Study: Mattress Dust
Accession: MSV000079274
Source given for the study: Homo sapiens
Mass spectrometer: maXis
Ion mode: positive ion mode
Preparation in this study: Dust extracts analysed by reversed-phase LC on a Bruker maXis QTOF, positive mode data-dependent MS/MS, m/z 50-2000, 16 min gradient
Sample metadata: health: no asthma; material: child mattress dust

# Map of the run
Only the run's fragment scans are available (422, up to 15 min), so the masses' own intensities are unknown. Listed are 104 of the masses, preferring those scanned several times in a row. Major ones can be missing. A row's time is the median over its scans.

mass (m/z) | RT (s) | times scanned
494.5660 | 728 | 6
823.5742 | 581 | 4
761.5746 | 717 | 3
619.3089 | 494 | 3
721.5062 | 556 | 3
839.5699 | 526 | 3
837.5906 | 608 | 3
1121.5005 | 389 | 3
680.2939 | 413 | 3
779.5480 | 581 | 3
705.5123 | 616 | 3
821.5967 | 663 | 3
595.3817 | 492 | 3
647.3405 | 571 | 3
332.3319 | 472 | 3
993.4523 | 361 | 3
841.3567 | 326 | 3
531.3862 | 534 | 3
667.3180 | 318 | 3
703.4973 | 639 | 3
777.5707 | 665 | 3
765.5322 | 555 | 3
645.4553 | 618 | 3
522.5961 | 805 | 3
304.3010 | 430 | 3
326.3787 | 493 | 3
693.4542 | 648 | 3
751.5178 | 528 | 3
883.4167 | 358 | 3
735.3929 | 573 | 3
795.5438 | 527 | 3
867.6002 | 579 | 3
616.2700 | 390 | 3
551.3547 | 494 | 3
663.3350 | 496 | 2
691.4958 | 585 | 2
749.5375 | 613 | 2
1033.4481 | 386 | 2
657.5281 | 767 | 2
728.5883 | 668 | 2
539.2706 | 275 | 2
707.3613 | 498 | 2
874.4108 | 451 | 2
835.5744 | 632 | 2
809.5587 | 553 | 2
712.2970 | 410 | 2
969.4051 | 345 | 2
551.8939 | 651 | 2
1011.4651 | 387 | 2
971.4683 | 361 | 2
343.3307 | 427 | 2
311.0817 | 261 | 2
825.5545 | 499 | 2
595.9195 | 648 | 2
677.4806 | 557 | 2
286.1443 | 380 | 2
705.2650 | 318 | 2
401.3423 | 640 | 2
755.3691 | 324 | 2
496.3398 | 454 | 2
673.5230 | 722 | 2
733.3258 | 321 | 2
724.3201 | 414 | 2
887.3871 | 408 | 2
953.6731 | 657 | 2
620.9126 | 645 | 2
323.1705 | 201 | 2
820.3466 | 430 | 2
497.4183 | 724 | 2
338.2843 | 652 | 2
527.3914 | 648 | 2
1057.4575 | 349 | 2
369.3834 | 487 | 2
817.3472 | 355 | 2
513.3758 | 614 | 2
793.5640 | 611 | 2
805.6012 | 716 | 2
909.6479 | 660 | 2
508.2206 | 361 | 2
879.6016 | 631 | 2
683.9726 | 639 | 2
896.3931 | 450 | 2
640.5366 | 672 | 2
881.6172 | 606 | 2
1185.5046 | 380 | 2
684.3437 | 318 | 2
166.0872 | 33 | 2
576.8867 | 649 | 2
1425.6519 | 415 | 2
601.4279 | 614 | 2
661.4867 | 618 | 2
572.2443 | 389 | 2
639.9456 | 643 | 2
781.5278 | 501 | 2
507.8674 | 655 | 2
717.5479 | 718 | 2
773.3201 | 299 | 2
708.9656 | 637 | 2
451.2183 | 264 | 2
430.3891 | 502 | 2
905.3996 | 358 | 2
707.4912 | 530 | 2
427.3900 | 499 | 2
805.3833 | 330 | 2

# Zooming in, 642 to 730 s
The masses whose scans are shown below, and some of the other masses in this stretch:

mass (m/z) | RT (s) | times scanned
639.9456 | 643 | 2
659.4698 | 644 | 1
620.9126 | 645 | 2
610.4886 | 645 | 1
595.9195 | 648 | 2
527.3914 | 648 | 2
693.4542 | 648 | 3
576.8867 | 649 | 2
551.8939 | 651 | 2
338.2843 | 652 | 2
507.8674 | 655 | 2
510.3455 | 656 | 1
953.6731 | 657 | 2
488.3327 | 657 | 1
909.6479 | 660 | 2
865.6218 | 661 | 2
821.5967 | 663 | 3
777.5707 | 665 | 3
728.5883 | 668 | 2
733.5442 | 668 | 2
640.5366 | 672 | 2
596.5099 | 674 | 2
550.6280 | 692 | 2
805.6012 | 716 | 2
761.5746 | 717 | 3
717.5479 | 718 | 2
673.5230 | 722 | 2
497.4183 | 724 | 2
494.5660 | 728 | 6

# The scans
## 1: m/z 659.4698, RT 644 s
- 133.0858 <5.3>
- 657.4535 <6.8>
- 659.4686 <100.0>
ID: Best ion formula, uncertain: C34H68NaO10+. A better scan would help confirm this.

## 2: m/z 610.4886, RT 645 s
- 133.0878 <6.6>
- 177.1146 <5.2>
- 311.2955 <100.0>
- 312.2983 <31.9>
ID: Tentatively CCCCCCCCCCCCCCCCCC(=O)OCCOCCOCCOCCOCCOCCOCCO or a related isomer (C32H64O9, [M+NH4]+). Estimated probability 0.58. Likely class: Fatty Acyls.
Assigned peaks: 311.2955: C20H39O2+

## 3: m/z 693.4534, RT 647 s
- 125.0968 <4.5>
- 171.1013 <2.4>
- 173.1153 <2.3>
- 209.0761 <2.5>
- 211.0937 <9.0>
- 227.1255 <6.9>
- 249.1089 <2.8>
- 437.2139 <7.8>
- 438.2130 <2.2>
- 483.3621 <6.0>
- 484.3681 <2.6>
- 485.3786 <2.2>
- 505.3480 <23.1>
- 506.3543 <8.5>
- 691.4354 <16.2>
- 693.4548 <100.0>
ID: Best ion formula, uncertain: C37H66NaO10+.
Assigned peaks: 693.4548: C37H66NaO10+ (precursor) | 437.2139: C21H34NaO8+ | 249.1089: C12H18NaO4+ | 211.0937: C9H16NaO4+ | 209.0761: C9H14NaO4+ | 173.1153: C9H17O3+ | 171.1013: C9H15O3+ | 125.0968: C8H13O+

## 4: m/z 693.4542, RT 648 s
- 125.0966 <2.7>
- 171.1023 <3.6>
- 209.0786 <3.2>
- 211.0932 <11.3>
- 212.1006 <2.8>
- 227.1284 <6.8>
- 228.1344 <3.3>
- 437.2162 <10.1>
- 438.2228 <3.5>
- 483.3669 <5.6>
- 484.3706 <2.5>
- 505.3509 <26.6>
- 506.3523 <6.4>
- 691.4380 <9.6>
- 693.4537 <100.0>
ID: Best ion formula, uncertain: C37H66NaO10+.
Assigned peaks: 693.4537: C37H66NaO10+ (precursor) | 437.2162: C21H34NaO8+ | 227.1284: C12H19O4+ | 211.0932: C9H16NaO4+ | 171.1023: C9H15O3+ | 125.0966: C8H13O+

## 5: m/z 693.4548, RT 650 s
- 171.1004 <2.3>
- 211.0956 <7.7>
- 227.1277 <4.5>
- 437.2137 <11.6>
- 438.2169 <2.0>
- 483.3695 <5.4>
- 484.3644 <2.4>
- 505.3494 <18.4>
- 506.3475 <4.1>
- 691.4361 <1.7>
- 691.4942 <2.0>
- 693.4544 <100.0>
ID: Best ion formula, uncertain: C37H66NaO10+.
Assigned peaks: 693.4544: C37H66NaO10+ (precursor) | 437.2137: C21H34NaO8+

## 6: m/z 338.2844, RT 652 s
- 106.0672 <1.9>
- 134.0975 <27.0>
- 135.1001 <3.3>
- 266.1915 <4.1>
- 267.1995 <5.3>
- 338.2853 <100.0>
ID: Likely CC(C)(C)CC(C)(C)c1ccc(Nc2ccc(C(C)(C)C)cc2)cc1 (C24H35N, [M+H]+). Estimated probability 0.75. Likely class: Benzene and substituted derivatives.
Assigned peaks: 338.2853: C24H36N+ (precursor) | 266.1915: C19H24N+ loss of C5H12 | 134.0975: C9H12N+
Structure candidates for C24H35N [M+H]+, most likely first: CC(C)(C)CC(C)(C)c1ccc(Nc2ccc(C(C)(C)C)cc2)cc1 0.75 | something else 0.25

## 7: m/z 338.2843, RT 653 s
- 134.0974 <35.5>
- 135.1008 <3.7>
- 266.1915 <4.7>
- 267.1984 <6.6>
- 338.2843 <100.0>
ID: Likely CC(C)(C)CC(C)(C)c1ccc(Nc2ccc(C(C)(C)C)cc2)cc1 (C24H35N, [M+H]+). Estimated probability 0.75. Likely class: Benzene and substituted derivatives.
Assigned peaks: 338.2843: C24H36N+ (precursor) | 266.1915: C19H24N+ loss of C5H12 | 134.0974: C9H12N+
Structure candidates for C24H35N [M+H]+, most likely first: CC(C)(C)CC(C)(C)c1ccc(Nc2ccc(C(C)(C)C)cc2)cc1 0.75 | something else 0.25

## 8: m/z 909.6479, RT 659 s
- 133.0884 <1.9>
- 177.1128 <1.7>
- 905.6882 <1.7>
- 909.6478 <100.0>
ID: Best ion formula, uncertain: C46H94NaO15+. Another ion of the same compound would help confirm this.

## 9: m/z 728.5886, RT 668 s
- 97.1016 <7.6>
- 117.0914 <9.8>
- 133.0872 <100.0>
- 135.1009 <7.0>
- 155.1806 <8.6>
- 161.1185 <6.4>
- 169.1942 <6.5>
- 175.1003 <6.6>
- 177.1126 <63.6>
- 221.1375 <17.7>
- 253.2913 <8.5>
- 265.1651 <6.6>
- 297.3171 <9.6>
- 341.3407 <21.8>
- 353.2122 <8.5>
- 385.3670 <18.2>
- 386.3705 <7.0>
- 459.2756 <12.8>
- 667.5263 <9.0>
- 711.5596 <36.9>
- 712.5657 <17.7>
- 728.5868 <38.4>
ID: Tentatively CCCCCCCCCCCCCCCCCCOCCOCCOCCOCCOCCOCCOCCOCCOCCOCCO or a related isomer (C38H78O11, [M+NH4]+). A better scan would help confirm this. Estimated probability 0.51.
Assigned peaks: 728.5868: C38H82NO11+ (precursor) | 711.5596: C38H79O11+ loss of NH3 | 459.2756: C20H43O11+ | 385.3670: C24H49O3+ | 341.3407: C22H45O2+ | 297.3171: C20H41O+ | 265.1651: C12H25O6+ | 253.2913: C18H37+ | 169.1942: C12H25+ | 161.1185: C8H17O3+ | 155.1806: C11H23+ | 135.1009: C6H15O3+ | 117.0914: C6H13O2+ | 97.1016: C7H13+
Structure candidates for C38H78O11 [M+NH4]+, most likely first: CCCCCCCCCCCCCCCCCCOCCOCCOCCOCCOCCOCCOCCOCCOCCOCCO 0.31 | something else 0.69

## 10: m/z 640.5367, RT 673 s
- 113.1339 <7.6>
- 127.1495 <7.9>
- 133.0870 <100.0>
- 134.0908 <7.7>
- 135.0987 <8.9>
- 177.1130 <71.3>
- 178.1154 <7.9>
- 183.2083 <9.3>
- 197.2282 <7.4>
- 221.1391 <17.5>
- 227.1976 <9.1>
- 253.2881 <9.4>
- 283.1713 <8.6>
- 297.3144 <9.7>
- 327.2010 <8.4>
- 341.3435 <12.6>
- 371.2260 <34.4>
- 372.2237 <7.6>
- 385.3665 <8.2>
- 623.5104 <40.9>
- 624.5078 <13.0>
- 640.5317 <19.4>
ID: Tentatively CCCCCCCCCCCCCCCCCCOCCOCCOCCOCCOCCOCCOCCOCCO or a related isomer (C34H70O9, [M+NH4]+). Estimated probability 0.51.
Assigned peaks: 640.5317: C34H74NO9+ (precursor) | 624.5078: C33H70NO9+ loss of CH4 | 623.5104: C34H71O9+ loss of NH3 | 372.2237: C15H34NO9+ | 371.2260: C16H35O9+ | 341.3435: C22H45O2+ | 327.2010: C14H31O8+ | 297.3144: C20H41O+ | 253.2881: C18H37+ | 197.2282: C14H29+ | 127.1495: C9H19+ | 113.1339: C8H17+

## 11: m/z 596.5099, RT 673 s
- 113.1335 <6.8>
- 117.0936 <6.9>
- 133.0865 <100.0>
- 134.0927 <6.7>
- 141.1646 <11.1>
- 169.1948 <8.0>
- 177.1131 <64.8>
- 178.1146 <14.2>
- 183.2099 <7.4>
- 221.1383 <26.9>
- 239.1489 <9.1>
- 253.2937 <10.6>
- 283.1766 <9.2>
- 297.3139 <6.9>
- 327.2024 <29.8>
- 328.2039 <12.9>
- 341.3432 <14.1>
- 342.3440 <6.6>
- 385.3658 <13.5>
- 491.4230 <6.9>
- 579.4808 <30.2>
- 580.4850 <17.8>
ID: Tentatively CCCCCCCCCCCCCCCCCCOCCOCCOCCOCCOCCOCCOCCO or a related isomer (C32H66O8, [M+NH4]+). Estimated probability 0.52. Likely class: Organooxygen compounds.
Assigned peaks: 579.4808: C32H67O8+ loss of NH3 | 327.2024: C14H31O8+ | 297.3139: C20H41O+ | 283.1766: C12H27O7+ | 239.1489: C10H23O6+ | 183.2099: C13H27+ | 169.1948: C12H25+ | 141.1646: C10H21+ | 113.1335: C8H17+

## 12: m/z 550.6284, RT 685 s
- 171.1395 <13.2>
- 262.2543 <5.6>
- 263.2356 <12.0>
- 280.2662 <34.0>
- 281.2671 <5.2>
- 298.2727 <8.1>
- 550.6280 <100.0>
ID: Best ion formula, uncertain: C38H80N+.

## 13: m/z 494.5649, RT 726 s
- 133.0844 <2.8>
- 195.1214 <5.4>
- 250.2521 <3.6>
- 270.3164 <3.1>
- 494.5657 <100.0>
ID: Best ion formula, uncertain: C34H72N+.

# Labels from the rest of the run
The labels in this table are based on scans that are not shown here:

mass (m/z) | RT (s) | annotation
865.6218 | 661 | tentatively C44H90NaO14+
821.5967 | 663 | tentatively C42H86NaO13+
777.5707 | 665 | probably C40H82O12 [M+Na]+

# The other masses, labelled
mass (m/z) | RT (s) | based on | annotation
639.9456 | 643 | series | likely an ethoxylated polymer, in a series 44.026 Da apart in neutral mass
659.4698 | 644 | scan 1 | tentatively C34H68NaO10+
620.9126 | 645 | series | likely an ethoxylated polymer, in a series 44.026 Da apart in neutral mass
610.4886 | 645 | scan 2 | tentatively CCCCCCCCCCCCCCCCCC(=O)OCCOCCOCCOCCOCCOCCOCCO or an isomer, C32H64O9 [M+NH4]+, usually a lab contaminant
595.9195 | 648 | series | likely an ethoxylated polymer, in a series 44.026 Da apart in neutral mass
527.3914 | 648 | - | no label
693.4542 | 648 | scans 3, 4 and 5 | tentatively C37H66NaO10+
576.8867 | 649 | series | likely an ethoxylated polymer, in a series 44.026 Da apart in neutral mass
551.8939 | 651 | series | likely an ethoxylated polymer, in a series 44.026 Da apart in neutral mass
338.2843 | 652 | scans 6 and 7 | likely CC(C)(C)CC(C)(C)c1ccc(Nc2ccc(C(C)(C)C)cc2)cc1, C24H35N [M+H]+, usually a lab contaminant
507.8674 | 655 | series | likely an ethoxylated polymer, in a series 44.026 Da apart in neutral mass
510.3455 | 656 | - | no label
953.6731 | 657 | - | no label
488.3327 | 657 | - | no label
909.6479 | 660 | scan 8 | tentatively C46H94NaO15+
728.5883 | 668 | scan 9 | tentatively CCCCCCCCCCCCCCCCCCOCCOCCOCCOCCOCCOCCOCCOCCOCCOCCO or an isomer, C38H78O11 [M+NH4]+, usually a lab contaminant
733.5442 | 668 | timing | probably [M+Na]+ of the molecule that gives 728.5883 (C38H78O11), usually a lab contaminant
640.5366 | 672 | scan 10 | tentatively CCCCCCCCCCCCCCCCCCOCCOCCOCCOCCOCCOCCOCCOCCO or an isomer, C34H70O9 [M+NH4]+, usually a lab contaminant
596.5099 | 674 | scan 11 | tentatively CCCCCCCCCCCCCCCCCCOCCOCCOCCOCCOCCOCCOCCO or an isomer, C32H66O8 [M+NH4]+, usually a lab contaminant
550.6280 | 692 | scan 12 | tentatively C38H80N+
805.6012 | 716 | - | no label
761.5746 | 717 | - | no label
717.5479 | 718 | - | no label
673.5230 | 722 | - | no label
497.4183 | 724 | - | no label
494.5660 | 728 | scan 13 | tentatively C34H72N+

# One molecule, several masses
- At 668 s, 2 masses probably come from one molecule, tentatively CCCCCCCCCCCCCCCCCCOCCOCCOCCOCCOCCOCCOCCOCCOCCOCCO or an isomer (C38H78O11), usually a lab contaminant: 728.5883 [M+NH4]+ and 733.5442 [M+Na]+.